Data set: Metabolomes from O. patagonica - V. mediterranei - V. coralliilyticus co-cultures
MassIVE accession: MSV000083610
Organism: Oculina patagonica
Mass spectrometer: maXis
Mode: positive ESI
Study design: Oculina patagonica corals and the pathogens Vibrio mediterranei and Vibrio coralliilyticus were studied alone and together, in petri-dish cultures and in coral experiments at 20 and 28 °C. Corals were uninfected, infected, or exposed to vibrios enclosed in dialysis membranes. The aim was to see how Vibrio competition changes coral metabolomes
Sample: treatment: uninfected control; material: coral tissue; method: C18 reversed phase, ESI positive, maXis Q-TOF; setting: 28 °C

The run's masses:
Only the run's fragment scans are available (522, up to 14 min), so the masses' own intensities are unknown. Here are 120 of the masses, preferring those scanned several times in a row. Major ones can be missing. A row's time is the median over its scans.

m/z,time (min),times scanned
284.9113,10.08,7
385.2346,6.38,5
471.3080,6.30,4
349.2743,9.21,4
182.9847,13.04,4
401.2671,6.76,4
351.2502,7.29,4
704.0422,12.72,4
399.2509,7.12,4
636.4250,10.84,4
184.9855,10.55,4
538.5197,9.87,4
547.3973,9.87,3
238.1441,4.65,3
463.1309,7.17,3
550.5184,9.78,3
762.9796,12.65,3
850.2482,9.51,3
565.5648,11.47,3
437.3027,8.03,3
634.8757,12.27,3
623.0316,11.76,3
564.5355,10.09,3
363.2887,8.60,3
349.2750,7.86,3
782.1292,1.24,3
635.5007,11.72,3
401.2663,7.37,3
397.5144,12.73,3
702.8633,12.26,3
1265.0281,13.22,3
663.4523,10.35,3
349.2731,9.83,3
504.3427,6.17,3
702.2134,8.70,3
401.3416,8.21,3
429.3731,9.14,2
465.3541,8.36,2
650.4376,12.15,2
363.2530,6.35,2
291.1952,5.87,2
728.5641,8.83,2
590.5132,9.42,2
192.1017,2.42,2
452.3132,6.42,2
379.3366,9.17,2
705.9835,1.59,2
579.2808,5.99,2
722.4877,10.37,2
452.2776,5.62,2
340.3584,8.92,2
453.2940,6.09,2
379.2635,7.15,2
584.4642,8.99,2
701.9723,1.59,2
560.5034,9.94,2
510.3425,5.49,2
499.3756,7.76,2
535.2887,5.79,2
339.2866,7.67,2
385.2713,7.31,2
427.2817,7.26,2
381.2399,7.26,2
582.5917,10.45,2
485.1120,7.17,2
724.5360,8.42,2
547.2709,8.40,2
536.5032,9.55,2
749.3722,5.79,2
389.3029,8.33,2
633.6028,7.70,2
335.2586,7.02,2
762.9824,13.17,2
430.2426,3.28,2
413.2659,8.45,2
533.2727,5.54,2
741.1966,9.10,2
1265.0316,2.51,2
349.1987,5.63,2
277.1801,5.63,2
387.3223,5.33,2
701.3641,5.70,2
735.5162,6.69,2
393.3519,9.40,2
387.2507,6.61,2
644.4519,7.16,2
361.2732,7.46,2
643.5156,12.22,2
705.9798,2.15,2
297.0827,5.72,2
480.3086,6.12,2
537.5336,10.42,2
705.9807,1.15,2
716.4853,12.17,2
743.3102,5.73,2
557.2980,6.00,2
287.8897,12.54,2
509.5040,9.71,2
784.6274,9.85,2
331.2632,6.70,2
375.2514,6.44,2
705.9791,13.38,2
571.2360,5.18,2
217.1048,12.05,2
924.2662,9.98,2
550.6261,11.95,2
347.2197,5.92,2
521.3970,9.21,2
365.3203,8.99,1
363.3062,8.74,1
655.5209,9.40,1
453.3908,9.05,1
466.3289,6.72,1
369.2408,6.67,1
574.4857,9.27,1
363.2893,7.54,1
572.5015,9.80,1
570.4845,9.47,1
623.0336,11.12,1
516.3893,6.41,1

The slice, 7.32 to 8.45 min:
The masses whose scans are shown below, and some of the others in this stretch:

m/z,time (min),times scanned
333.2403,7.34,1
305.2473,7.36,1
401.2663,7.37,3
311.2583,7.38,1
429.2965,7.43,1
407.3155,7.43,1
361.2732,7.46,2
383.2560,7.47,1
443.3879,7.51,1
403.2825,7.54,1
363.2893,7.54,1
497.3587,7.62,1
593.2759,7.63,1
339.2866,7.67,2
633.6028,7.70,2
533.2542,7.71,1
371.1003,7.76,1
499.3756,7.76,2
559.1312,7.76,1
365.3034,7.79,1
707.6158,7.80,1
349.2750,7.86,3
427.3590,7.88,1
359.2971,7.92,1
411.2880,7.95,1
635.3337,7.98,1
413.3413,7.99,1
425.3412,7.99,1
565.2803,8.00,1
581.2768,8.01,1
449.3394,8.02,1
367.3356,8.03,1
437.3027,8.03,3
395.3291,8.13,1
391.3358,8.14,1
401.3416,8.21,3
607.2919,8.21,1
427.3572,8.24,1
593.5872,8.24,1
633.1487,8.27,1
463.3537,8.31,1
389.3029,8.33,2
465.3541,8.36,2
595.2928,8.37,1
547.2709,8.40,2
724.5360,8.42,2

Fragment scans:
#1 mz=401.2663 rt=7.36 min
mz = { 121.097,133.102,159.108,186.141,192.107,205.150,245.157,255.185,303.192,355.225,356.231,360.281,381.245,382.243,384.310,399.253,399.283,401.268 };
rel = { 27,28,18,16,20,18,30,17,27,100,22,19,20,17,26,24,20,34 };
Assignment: Precursor loses C2H6O to 355.225. Low-mass fragments fit 133.102 C10H13+, 121.097 C4H13N2O2+.

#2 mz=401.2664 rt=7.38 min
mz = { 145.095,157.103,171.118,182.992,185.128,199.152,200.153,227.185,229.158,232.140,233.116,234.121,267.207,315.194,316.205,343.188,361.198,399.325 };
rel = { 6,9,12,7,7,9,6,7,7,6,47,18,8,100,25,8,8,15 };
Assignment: Low-mass fragments fit 171.118 C13H15+.

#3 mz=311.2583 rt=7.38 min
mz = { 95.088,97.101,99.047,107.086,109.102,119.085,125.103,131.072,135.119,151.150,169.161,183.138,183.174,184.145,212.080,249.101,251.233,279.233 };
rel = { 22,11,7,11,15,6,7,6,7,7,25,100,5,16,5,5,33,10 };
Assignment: The ion is C19H35O3+.
Peak assignments: 97.101 C7H13+; 107.086 C8H11+; 109.102 C8H13+; 119.085 C9H11+; 183.138 C11H19O2+ loss of C8H16O; 183.174 C12H23O+ loss of C7H12O2; 279.233 C18H31O2+ loss of CH4O

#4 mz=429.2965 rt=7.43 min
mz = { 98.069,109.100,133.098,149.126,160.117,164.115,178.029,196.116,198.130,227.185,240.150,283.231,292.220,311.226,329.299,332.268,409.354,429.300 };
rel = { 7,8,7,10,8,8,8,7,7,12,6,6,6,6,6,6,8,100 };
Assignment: Tentative composition C25H42NaO4+. This ion alone may not settle the call.

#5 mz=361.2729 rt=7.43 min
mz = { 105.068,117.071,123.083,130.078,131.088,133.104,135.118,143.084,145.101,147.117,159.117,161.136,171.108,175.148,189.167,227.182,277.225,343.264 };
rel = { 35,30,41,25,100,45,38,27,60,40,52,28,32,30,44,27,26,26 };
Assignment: The ion is C23H37O3+. Some main peaks are unassigned, so the spectrum may be mixed.

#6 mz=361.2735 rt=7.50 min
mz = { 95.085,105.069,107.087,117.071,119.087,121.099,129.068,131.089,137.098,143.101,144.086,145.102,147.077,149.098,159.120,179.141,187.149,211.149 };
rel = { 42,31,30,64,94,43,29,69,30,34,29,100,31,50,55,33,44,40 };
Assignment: The ion is C23H37O3+. Some main peaks are unassigned, so the spectrum may be mixed.

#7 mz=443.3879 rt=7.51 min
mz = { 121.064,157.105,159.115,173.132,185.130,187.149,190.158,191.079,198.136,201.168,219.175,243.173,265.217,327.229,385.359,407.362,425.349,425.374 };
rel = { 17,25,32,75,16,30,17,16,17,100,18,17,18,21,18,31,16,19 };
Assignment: Tentative composition C30H51O2+. Some main peaks are unassigned, so the spectrum may be mixed.

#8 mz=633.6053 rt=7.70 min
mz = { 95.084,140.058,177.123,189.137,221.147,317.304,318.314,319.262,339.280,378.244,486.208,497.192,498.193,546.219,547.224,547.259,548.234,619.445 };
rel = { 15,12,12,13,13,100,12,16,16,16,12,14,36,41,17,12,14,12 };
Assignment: The ion at 317.304 would be the monomer if this is a proton-bound dimer.

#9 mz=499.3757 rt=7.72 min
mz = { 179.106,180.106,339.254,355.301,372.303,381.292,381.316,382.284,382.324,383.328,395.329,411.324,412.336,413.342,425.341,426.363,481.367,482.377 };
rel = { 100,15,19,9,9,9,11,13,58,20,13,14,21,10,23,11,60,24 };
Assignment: Precursor loses H2O to 481.367.

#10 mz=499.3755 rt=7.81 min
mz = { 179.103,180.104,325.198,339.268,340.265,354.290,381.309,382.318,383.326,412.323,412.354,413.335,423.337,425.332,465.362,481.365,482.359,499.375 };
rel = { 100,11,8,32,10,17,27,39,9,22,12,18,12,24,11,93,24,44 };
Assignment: Precursor loses H2O to 481.365.

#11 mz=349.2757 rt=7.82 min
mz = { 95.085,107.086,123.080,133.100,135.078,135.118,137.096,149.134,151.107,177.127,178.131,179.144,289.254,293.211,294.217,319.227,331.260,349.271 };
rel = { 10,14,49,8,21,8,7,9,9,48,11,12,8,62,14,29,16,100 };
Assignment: C22H37O3+; most likely C22H36O3 as [M+H]+. No structure assigned.
Peak assignments: 95.085 C7H11+; 107.086 C8H11+; 123.080 C8H11O+; 135.118 C10H15+; 137.096 C9H13O+; 149.134 C11H17+; 177.127 C12H17O+ loss of C10H20O2; 179.144 C12H19O+ loss of C10H18O2; 289.254 C20H33O+ loss of C2H4O2; 293.211 C18H29O3+ loss of C4H8; 319.227 C20H31O3+ loss of C2H6; 349.271 C22H37O3+ (precursor)
Structure candidates for C22H36O3 [M+H]+, most likely first: CCCC=Cc1oc(CCCCCCCCCCC(=O)O)c(C)c1C, p=39%; none of these, p=61%

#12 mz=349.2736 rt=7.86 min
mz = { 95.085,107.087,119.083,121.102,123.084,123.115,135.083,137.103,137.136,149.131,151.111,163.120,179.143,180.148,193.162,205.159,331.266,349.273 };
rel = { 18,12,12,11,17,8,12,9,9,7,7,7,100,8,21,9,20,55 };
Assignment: The ion is C22H37O3+.
Peak assignments: 95.085 C7H11+; 107.087 C8H11+; 121.102 C9H13+; 151.111 C10H15O+ loss of C12H22O2; 179.143 C12H19O+ loss of C10H18O2; 205.159 C14H21O+ loss of C8H16O2; 331.266 C22H35O2+ loss of H2O; 349.273 C22H37O3+ (precursor)
Structure candidates for C22H36O3 [M+H]+, most likely first: 12,15-Epoxy-13,14-dimethyleicosa-10,12,14-trienoic acid, CCCCCc1oc(C=CCCCCCCCCC(=O)O)c(C)c1C, p=6%; CCCC=Cc1oc(CCCCCCCCCCC(=O)O)c(C)c1C, p=4%; 13-(5-pentylfuran-2-yl)tridec-8-enoic acid, CCCCCc1ccc(CCCCC=CCCCCCCC(=O)O)o1, p=3%; none of these, p=87%

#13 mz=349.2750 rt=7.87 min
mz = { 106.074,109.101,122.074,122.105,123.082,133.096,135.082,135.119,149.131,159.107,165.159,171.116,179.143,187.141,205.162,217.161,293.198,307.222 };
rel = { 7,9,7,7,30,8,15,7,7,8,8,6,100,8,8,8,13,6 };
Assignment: Tentative composition C22H37O3+.
Peak assignments: 109.101 C8H13+; 171.116 C13H15+; 179.143 C12H19O+ loss of C10H18O2

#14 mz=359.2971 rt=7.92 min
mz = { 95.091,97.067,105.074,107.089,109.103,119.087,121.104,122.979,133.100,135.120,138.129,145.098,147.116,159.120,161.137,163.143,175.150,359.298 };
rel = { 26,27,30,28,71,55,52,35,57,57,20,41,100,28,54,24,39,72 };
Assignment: The ion is C24H39O2+. A better scan would help confirm this. Some main peaks are unassigned, so the spectrum may be mixed.

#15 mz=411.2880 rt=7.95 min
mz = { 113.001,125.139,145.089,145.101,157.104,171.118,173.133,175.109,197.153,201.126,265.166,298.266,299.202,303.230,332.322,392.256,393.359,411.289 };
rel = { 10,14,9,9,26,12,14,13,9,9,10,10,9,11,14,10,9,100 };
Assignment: Low-mass fragments fit 173.133 C13H17+, 171.118 C13H15+, 145.101 C11H13+.

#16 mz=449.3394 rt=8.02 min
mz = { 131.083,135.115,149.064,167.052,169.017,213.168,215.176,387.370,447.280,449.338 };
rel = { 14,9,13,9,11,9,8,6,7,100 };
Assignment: Tentative composition C29H46NaO2+. This ion alone may not settle the call.

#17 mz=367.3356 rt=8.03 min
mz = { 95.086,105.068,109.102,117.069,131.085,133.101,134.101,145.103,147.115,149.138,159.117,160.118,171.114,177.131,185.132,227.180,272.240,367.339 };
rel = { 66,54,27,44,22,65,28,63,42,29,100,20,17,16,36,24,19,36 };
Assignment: The ion is C27H43+. Likely class: Steroids and steroid derivatives.
Peak assignments: 95.086 C7H11+; 109.102 C8H13+; 117.069 C9H9+; 131.085 C10H11+; 133.101 C10H13+; 145.103 C11H13+; 159.117 C12H15+; 185.132 C14H17+ loss of C13H26; 227.180 C17H23+ loss of C10H20; 367.339 C27H43+ (precursor)

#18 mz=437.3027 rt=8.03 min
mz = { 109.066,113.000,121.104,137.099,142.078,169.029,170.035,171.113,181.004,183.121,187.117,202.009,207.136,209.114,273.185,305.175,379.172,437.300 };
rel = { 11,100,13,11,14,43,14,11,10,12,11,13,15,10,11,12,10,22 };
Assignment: Low-mass fragments fit 109.066 C7H9O+.

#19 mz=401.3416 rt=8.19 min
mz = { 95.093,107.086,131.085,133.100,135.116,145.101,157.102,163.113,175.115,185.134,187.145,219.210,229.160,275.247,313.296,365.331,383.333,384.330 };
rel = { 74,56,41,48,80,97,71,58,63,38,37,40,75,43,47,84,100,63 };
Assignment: Precursor loses H2O to 383.333. Low-mass fragments fit 157.102 C12H13+, 145.101 C11H13+, 107.086 C8H11+.

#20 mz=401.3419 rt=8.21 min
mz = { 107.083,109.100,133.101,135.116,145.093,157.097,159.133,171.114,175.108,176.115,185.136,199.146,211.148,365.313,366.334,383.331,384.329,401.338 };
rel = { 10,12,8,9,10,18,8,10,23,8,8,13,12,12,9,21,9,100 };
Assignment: The ion is C27H45O2+.

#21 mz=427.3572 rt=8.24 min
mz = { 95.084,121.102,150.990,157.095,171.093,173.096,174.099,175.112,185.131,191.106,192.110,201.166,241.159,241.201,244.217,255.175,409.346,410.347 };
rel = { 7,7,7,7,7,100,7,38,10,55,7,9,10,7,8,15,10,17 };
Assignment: The ion is C29H47O2+. Likely class: Steroids and steroid derivatives.
Peak assignments: 121.102 C9H13+; 173.096 C12H13O+; 175.112 C12H15O+; 185.131 C14H17+; 191.106 C12H15O2+; 201.166 C15H21+; 241.159 C17H21O+ loss of C12H26O; 255.175 C18H23O+ loss of C11H24O; 409.346 C29H45O+ loss of H2O

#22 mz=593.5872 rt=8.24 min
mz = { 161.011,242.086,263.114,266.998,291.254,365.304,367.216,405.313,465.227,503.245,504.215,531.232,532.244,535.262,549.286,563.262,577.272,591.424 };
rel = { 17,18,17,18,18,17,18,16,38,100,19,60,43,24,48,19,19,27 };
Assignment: Unassigned.

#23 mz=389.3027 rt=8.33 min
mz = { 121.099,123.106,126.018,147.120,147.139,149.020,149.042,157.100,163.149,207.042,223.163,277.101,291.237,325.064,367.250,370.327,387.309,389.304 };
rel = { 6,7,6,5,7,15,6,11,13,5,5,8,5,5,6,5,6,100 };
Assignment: Low-mass fragments fit 163.149 C12H19+, 147.139 C8H19O2+.

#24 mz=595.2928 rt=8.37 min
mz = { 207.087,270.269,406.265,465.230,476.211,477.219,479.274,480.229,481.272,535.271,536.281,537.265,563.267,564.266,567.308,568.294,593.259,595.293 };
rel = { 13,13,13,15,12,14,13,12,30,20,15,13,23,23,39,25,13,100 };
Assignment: Precursor loses CH4O to 563.267, C2H4O2 to 535.271.

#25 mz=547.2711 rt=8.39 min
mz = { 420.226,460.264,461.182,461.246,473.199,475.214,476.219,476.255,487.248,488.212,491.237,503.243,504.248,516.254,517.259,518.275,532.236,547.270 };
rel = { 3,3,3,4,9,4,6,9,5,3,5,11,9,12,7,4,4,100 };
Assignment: Precursor loses CH2O to 517.259, C2H4O2 to 487.248.

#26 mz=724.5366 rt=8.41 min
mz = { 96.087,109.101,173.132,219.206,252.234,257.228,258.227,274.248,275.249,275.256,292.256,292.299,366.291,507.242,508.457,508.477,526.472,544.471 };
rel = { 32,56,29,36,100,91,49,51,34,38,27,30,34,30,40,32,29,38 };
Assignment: Tentative composition C41H74NO9+. A better scan would help confirm this.
Peak assignments: 109.101 C8H13+; 173.132 C13H17+; 252.234 C16H30NO+; 257.228 C19H29+; 275.256 C16H35O3+; 292.299 C20H38N+; 544.471 C35H62NO3+ loss of C6H12O6
Structure candidates for C41H73NO9 [M+H]+, most likely first: CCCCCCCCCCCCCCC(O)C(O)C(COC1OC(CO)C(O)C(O)C1O)NC(=O)CCCCCCCCCCc1ccccc1, p=28%; CCCCCCCCCCCCCCCCCCCCCCCC(=O)NC(COC1OC(CO)C(O)C(O)C1O)C(O)C(O)Cc1ccccc1, p=6%; CCCCCCCCCCCCCCCCCCCCCC(=O)NC(COC1OC(CO)C(O)C(O)C1O)C(O)C(O)CCCc1ccccc1, p=3%; none of these, p=63%

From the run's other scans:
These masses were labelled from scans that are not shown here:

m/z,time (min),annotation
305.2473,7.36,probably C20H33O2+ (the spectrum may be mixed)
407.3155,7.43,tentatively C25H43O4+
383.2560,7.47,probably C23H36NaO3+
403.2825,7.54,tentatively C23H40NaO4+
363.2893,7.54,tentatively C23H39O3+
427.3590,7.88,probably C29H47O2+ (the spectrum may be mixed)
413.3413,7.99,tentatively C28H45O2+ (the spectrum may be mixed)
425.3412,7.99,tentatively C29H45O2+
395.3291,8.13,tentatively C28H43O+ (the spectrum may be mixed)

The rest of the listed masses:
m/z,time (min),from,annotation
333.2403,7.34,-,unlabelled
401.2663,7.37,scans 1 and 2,unlabelled
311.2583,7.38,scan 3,C19H35O3+
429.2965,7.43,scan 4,tentatively C25H42NaO4+
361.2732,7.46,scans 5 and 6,probably C23H37O3+ (the spectrum may be mixed)
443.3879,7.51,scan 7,tentatively C30H51O2+ (the spectrum may be mixed)
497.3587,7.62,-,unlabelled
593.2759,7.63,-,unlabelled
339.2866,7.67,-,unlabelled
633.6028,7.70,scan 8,unlabelled
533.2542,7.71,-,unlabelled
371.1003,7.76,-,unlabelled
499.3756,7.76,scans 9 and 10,unlabelled
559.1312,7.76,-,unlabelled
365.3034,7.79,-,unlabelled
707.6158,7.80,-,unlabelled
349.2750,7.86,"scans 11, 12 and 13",probably C22H36O3 [M+H]+
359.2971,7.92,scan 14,probably C24H39O2+ (the spectrum may be mixed)
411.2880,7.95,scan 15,unlabelled
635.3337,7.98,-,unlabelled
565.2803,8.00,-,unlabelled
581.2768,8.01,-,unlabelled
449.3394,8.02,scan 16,tentatively C29H46NaO2+
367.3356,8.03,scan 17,C27H43+
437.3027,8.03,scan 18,unlabelled
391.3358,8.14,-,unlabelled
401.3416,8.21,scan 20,probably C27H45O2+
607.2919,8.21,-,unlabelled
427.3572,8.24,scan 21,C29H47O2+
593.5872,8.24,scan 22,unlabelled
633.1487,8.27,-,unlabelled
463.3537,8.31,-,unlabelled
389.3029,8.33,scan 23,unlabelled
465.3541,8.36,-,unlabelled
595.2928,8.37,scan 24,unlabelled
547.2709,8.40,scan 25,unlabelled
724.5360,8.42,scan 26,tentatively C41H74NO9+